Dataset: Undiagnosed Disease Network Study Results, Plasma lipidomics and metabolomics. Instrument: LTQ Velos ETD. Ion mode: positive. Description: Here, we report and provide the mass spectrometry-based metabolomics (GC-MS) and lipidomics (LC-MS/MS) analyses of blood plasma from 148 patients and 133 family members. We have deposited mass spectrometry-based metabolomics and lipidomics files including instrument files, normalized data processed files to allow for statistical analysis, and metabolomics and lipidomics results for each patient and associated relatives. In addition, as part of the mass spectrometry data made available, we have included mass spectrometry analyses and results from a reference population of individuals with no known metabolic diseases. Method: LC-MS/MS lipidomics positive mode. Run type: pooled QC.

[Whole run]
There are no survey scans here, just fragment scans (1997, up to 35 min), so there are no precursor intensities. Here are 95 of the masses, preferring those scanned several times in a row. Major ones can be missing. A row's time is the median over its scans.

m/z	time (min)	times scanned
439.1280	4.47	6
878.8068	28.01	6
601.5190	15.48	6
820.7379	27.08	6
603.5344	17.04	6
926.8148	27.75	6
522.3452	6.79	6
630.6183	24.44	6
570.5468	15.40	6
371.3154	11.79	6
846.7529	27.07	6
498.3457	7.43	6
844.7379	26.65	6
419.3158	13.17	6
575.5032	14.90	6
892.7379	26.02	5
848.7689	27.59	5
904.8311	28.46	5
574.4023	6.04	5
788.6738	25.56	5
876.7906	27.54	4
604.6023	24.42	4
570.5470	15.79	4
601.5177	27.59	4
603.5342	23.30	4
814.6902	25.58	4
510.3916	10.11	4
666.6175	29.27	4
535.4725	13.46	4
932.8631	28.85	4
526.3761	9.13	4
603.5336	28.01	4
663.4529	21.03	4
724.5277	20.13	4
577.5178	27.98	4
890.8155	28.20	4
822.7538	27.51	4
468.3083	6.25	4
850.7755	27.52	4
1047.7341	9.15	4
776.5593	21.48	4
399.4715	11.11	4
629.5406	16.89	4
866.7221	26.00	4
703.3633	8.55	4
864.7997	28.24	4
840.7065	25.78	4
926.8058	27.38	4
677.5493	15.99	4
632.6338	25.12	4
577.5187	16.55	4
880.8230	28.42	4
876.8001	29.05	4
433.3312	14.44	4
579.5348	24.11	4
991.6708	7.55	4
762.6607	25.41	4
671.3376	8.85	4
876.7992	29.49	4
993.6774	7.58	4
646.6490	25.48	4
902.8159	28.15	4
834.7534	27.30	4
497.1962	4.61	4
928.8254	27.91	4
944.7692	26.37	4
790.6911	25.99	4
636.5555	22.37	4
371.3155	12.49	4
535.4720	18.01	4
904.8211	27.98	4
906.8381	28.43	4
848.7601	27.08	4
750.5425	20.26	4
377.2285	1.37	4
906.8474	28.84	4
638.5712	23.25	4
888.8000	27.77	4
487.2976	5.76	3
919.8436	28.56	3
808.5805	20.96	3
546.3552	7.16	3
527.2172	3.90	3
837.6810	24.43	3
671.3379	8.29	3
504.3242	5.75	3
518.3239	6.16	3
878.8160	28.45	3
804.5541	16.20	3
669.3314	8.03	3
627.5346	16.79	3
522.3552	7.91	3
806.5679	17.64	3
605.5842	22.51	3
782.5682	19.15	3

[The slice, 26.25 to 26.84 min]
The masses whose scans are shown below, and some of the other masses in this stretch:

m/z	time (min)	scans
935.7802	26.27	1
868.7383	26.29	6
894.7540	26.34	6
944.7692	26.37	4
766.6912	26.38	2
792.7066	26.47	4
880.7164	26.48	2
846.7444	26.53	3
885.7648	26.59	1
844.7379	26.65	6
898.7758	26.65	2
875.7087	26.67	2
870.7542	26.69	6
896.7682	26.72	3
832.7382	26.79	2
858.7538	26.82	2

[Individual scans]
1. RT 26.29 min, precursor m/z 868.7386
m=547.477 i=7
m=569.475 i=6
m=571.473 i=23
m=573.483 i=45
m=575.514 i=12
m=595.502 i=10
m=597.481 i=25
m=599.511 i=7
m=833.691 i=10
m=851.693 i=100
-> Ion formula C55H98NO6+; adduct and structure open.

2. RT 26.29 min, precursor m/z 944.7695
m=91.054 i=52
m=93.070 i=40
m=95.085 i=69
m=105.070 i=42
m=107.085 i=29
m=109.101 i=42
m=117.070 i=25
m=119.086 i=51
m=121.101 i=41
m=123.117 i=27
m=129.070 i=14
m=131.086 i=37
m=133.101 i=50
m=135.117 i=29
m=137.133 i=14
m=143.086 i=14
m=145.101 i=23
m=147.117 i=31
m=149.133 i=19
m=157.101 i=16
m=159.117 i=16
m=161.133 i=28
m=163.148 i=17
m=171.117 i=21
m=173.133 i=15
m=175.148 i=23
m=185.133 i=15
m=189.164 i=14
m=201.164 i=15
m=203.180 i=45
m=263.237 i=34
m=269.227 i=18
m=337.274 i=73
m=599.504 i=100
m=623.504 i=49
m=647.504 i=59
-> [M+NH4]+ of TG 58:10, C61H98O6 (rule-based lipid annotation). Sum composition; the individual chains are not resolved.
Fragment ions:
91.054: C7H7+
93.070: C7H9+
95.085: C7H11+
105.070: C8H9+
107.085: C8H11+
109.101: C8H13+
117.070: C9H9+
119.086: C9H11+
121.101: C9H13+
123.117: C9H15+
129.070: C10H9+
131.086: C10H11+
133.101: C10H13+
135.117: C10H15+
137.133: C10H17+
143.086: C11H11+
145.101: C11H13+
147.117: C11H15+
149.133: C11H17+
157.101: C12H13+
159.117: C12H15+
161.133: C12H17+
163.148: C12H19+
171.117: C13H15+
173.133: C13H17+
175.148: C13H19+
185.133: C14H17+
189.164: C14H21+
201.164: C15H21+
203.180: C15H23+
263.237: C18H31O+
269.227: C20H29+
337.274: C21H37O3+
599.504: C39H67O4+
623.504: C41H67O4+
647.504: C43H67O4+

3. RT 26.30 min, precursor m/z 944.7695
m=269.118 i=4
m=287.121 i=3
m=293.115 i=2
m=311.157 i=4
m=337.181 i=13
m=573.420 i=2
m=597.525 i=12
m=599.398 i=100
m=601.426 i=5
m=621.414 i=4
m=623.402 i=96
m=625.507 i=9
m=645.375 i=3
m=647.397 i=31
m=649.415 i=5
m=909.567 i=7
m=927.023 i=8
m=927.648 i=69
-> Best ion formula, uncertain: C61H102NO6+. Much of the strong signal is not assigned to this ion.

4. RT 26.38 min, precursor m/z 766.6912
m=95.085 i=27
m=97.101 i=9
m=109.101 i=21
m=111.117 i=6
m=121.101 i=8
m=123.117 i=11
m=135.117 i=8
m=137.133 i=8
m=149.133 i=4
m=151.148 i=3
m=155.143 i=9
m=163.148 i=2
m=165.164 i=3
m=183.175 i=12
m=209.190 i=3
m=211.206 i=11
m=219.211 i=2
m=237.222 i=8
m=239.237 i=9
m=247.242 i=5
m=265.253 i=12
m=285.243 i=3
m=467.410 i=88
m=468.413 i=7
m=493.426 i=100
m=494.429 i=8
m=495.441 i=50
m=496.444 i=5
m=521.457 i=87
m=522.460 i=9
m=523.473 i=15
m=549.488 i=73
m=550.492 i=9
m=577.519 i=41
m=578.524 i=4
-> [M+NH4]+ of TG 44:1, C47H88O6 (rule-based lipid annotation).
Fragment ions:
95.085: C7H11+
97.101: C7H13+
109.101: C8H13+
111.117: C8H15+
121.101: C9H13+
123.117: C9H15+
135.117: C10H15+
137.133: C10H17+
155.143: C10H19O+
183.175: C12H23O+
211.206: C14H27O+
237.222: C16H29O+
239.237: C16H31O+
247.242: C18H31+
265.253: C18H33O+
467.410: C29H55O4+
493.426: C31H57O4+
495.441: C31H59O4+
521.457: C33H61O4+
523.473: C33H63O4+
549.488: C35H65O4+
577.519: C37H69O4+ loss of C10H23NO2

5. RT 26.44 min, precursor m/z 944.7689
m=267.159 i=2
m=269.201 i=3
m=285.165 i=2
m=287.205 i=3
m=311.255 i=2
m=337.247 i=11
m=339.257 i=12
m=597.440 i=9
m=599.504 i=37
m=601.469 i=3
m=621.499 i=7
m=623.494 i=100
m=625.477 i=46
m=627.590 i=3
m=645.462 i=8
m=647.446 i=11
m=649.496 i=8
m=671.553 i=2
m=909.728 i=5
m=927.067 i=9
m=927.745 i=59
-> Ion formula C61H102NO6+; adduct and structure open. Confidence 0.96. Class: Glycerolipids.
Fragment ions:
339.257: C23H33NO+•
599.504: C39H67O4+
623.494: C40H65NO4+•
927.745: C61H99O6+ loss of NH3

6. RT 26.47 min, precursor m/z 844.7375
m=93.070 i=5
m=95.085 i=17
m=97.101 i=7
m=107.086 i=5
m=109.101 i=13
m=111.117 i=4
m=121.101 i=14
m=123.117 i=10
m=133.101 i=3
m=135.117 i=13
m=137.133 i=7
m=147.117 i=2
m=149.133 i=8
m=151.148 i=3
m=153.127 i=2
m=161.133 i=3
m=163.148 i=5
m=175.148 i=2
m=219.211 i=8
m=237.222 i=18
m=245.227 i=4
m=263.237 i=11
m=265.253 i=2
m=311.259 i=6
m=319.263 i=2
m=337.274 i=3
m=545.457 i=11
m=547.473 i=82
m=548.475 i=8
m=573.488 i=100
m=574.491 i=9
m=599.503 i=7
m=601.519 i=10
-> [M+NH4]+ of TG 50:4, C53H94O6 (rule-based lipid annotation).
Fragment ions:
93.070: C7H9+
95.085: C7H11+
97.101: C7H13+
107.086: C8H11+
109.101: C8H13+
111.117: C8H15+
121.101: C9H13+
123.117: C9H15+
135.117: C10H15+
137.133: C10H17+
149.133: C11H17+
163.148: C12H19+
219.211: C16H27+
237.222: C16H29O+
263.237: C18H31O+
311.259: C19H35O3+
545.457: C35H61O4+
547.473: C35H63O4+
573.488: C37H65O4+
599.503: C39H67O4+
601.519: C39H69O4+

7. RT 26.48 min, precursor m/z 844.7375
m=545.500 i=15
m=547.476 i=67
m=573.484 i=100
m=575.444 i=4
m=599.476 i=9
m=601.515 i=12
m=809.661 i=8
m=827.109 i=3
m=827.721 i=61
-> [M+NH4]+ of TG 50:4, C53H94O6 (rule-based lipid annotation). Only the total of carbons and double bonds is known.

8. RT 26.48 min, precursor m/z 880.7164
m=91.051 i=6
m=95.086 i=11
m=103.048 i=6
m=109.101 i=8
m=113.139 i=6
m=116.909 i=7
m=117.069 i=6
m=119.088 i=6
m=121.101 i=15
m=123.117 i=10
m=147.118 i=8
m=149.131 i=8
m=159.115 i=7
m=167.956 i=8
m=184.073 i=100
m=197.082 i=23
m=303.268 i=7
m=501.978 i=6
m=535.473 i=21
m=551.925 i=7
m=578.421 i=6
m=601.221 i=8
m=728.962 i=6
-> ether phosphatidylcholine; PC O-44:4; C52H98NO7P; [M+H]+.
Fragment ions:
95.086: C7H11+
109.101: C8H13+
117.069: C9H9+
121.101: C9H13+
123.117: C9H15+
147.118: C11H15+
184.073: C5H15NO4P+
197.082: C10H13O4+
303.268: C21H35O+
535.473: C34H63O4+

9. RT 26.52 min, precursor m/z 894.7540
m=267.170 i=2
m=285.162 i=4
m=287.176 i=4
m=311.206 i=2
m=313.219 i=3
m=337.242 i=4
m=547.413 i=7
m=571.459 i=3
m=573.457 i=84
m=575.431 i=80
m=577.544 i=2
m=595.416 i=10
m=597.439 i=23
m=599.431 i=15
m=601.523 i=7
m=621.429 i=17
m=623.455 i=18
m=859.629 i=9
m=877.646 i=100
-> Best ion formula, uncertain: C57H100NO6+. Much of the strong signal is not assigned to this ion.

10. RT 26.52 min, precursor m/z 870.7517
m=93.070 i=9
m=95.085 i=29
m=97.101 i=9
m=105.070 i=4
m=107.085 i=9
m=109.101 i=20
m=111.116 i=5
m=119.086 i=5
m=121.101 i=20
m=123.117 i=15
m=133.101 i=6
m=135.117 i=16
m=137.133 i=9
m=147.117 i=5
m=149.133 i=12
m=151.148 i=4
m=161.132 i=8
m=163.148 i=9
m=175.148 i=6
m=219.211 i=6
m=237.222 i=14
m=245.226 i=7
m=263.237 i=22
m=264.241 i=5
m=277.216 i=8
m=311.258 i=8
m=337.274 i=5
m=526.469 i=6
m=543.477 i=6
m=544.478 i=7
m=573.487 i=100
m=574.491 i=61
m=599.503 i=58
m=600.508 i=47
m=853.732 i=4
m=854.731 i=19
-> triacylglycerol; TG 52:5; C55H96O6; [M+NH4]+.
Fragment ions:
93.070: C7H9+
95.085: C7H11+
97.101: C7H13+
105.070: C8H9+
107.085: C8H11+
109.101: C8H13+
111.116: C8H15+
119.086: C9H11+
121.101: C9H13+
123.117: C9H15+
133.101: C10H13+
135.117: C10H15+
137.133: C10H17+
147.117: C11H15+
149.133: C11H17+
151.148: C11H19+
161.132: C12H17+
163.148: C12H19+
175.148: C13H19+
219.211: C16H27+
237.222: C16H29O+
245.226: C18H29+
263.237: C18H31O+
277.216: C18H29O2+
311.258: C19H35O3+
337.274: C21H37O3+
543.477: C36H63O3+
573.487: C37H65O4+
599.503: C39H67O4+

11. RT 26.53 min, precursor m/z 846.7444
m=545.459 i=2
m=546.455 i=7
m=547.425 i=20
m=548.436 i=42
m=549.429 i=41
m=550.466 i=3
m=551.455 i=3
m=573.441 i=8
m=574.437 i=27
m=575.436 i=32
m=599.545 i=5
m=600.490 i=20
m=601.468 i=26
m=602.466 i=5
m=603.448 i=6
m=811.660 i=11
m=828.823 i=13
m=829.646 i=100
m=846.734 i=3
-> Best ion formula, uncertain: C53H98NO6+. What was isolated is the M+2 isotope of that ion.

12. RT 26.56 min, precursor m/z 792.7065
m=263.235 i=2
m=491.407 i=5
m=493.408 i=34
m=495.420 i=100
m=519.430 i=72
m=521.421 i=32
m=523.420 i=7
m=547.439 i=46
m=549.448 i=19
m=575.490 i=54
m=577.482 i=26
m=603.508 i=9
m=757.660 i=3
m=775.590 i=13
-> Ion formula C49H94NO6+; adduct and structure open.

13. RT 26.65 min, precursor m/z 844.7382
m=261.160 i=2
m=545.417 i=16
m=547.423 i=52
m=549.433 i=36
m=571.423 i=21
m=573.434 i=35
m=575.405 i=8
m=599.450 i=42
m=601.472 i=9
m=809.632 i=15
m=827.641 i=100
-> Best ion formula, uncertain: C53H98NO6+. Much of the strong signal is not assigned to this ion.

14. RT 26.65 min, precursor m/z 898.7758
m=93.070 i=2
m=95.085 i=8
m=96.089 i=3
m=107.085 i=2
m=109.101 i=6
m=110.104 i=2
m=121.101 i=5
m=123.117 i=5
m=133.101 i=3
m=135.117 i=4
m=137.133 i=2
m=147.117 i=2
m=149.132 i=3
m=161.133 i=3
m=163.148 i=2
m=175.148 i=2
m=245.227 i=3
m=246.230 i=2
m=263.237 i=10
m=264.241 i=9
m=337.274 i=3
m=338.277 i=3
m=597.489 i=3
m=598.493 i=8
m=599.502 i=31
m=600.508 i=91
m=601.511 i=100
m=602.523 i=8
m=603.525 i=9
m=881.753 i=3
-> Ion formula C57H102NO6+; adduct and structure open. What was isolated is the M+2 isotope of that ion.

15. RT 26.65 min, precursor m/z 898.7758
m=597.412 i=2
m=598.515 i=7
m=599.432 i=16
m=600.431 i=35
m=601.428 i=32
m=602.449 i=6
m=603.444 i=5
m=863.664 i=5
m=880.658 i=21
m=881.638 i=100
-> Best ion formula, uncertain: C57H102NO6+. What was isolated is the M+2 isotope of that ion.

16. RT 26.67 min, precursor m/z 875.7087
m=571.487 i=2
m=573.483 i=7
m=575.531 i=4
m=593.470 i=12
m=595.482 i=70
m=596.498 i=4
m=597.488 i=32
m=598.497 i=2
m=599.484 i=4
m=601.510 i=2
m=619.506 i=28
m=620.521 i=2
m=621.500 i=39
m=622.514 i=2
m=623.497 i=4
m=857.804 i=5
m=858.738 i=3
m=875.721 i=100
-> Appears at about the same time as scan 10, and the two masses fit one molecule, C55H96O6, as [M+NH4]+ there and [M+Na]+ here. So this ion is probably C55H96NaO6+.

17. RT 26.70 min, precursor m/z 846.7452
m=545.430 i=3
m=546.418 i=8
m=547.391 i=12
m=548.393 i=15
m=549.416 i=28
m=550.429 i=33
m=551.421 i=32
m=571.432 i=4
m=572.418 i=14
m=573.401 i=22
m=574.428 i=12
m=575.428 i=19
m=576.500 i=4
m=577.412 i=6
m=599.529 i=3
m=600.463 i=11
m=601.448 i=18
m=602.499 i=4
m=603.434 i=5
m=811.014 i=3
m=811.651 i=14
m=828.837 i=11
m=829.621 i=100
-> Ion formula C53H98NO6+; adduct and structure open. What was isolated is the M+2 isotope of that ion.

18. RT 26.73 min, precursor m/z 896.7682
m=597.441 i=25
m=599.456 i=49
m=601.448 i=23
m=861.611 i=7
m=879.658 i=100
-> Ion formula C57H102NO6+; adduct and structure open. This scan alone may not settle the call. Much of the strong signal is not assigned to this ion.

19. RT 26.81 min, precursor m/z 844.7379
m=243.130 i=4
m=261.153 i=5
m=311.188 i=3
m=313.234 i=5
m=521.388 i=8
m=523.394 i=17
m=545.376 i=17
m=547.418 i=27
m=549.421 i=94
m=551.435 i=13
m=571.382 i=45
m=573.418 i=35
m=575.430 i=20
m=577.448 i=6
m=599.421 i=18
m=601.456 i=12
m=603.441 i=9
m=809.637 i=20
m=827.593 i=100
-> Best ion formula, uncertain: C53H98NO6+. Much of the strong signal is not assigned to this ion.

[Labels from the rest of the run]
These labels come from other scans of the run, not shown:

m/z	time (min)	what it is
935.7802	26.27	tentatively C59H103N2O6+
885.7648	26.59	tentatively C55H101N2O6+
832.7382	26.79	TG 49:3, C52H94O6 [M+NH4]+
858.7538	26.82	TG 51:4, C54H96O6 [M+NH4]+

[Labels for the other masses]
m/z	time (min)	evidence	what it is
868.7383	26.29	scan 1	probably C55H98NO6+
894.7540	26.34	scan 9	tentatively C57H100NO6+ (the spectrum may be mixed)
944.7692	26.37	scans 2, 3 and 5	TG 58:10, C61H98O6 [M+NH4]+
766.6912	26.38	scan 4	TG 44:1, C47H88O6 [M+NH4]+
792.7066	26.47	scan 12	probably C49H94NO6+
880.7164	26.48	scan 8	PC O-44:4, C52H98NO7P [M+H]+
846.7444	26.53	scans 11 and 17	perhaps an isotope peak of C53H98NO6+
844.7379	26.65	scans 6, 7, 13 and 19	TG 50:4, C53H94O6 [M+NH4]+
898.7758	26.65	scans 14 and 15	perhaps an isotope peak of C57H102NO6+
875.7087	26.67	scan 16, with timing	probably [M+Na]+ of the molecule that gives 870.7542 (TG 52:5)
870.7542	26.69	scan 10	TG 52:5, C55H96O6 [M+NH4]+
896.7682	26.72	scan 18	probably C57H102NO6+ (the spectrum may be mixed)

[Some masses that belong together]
- At 26.69 min, 2 masses probably come from one molecule, TG 52:5 (C55H96O6): 870.7542 [M+NH4]+ and 875.7087 [M+Na]+.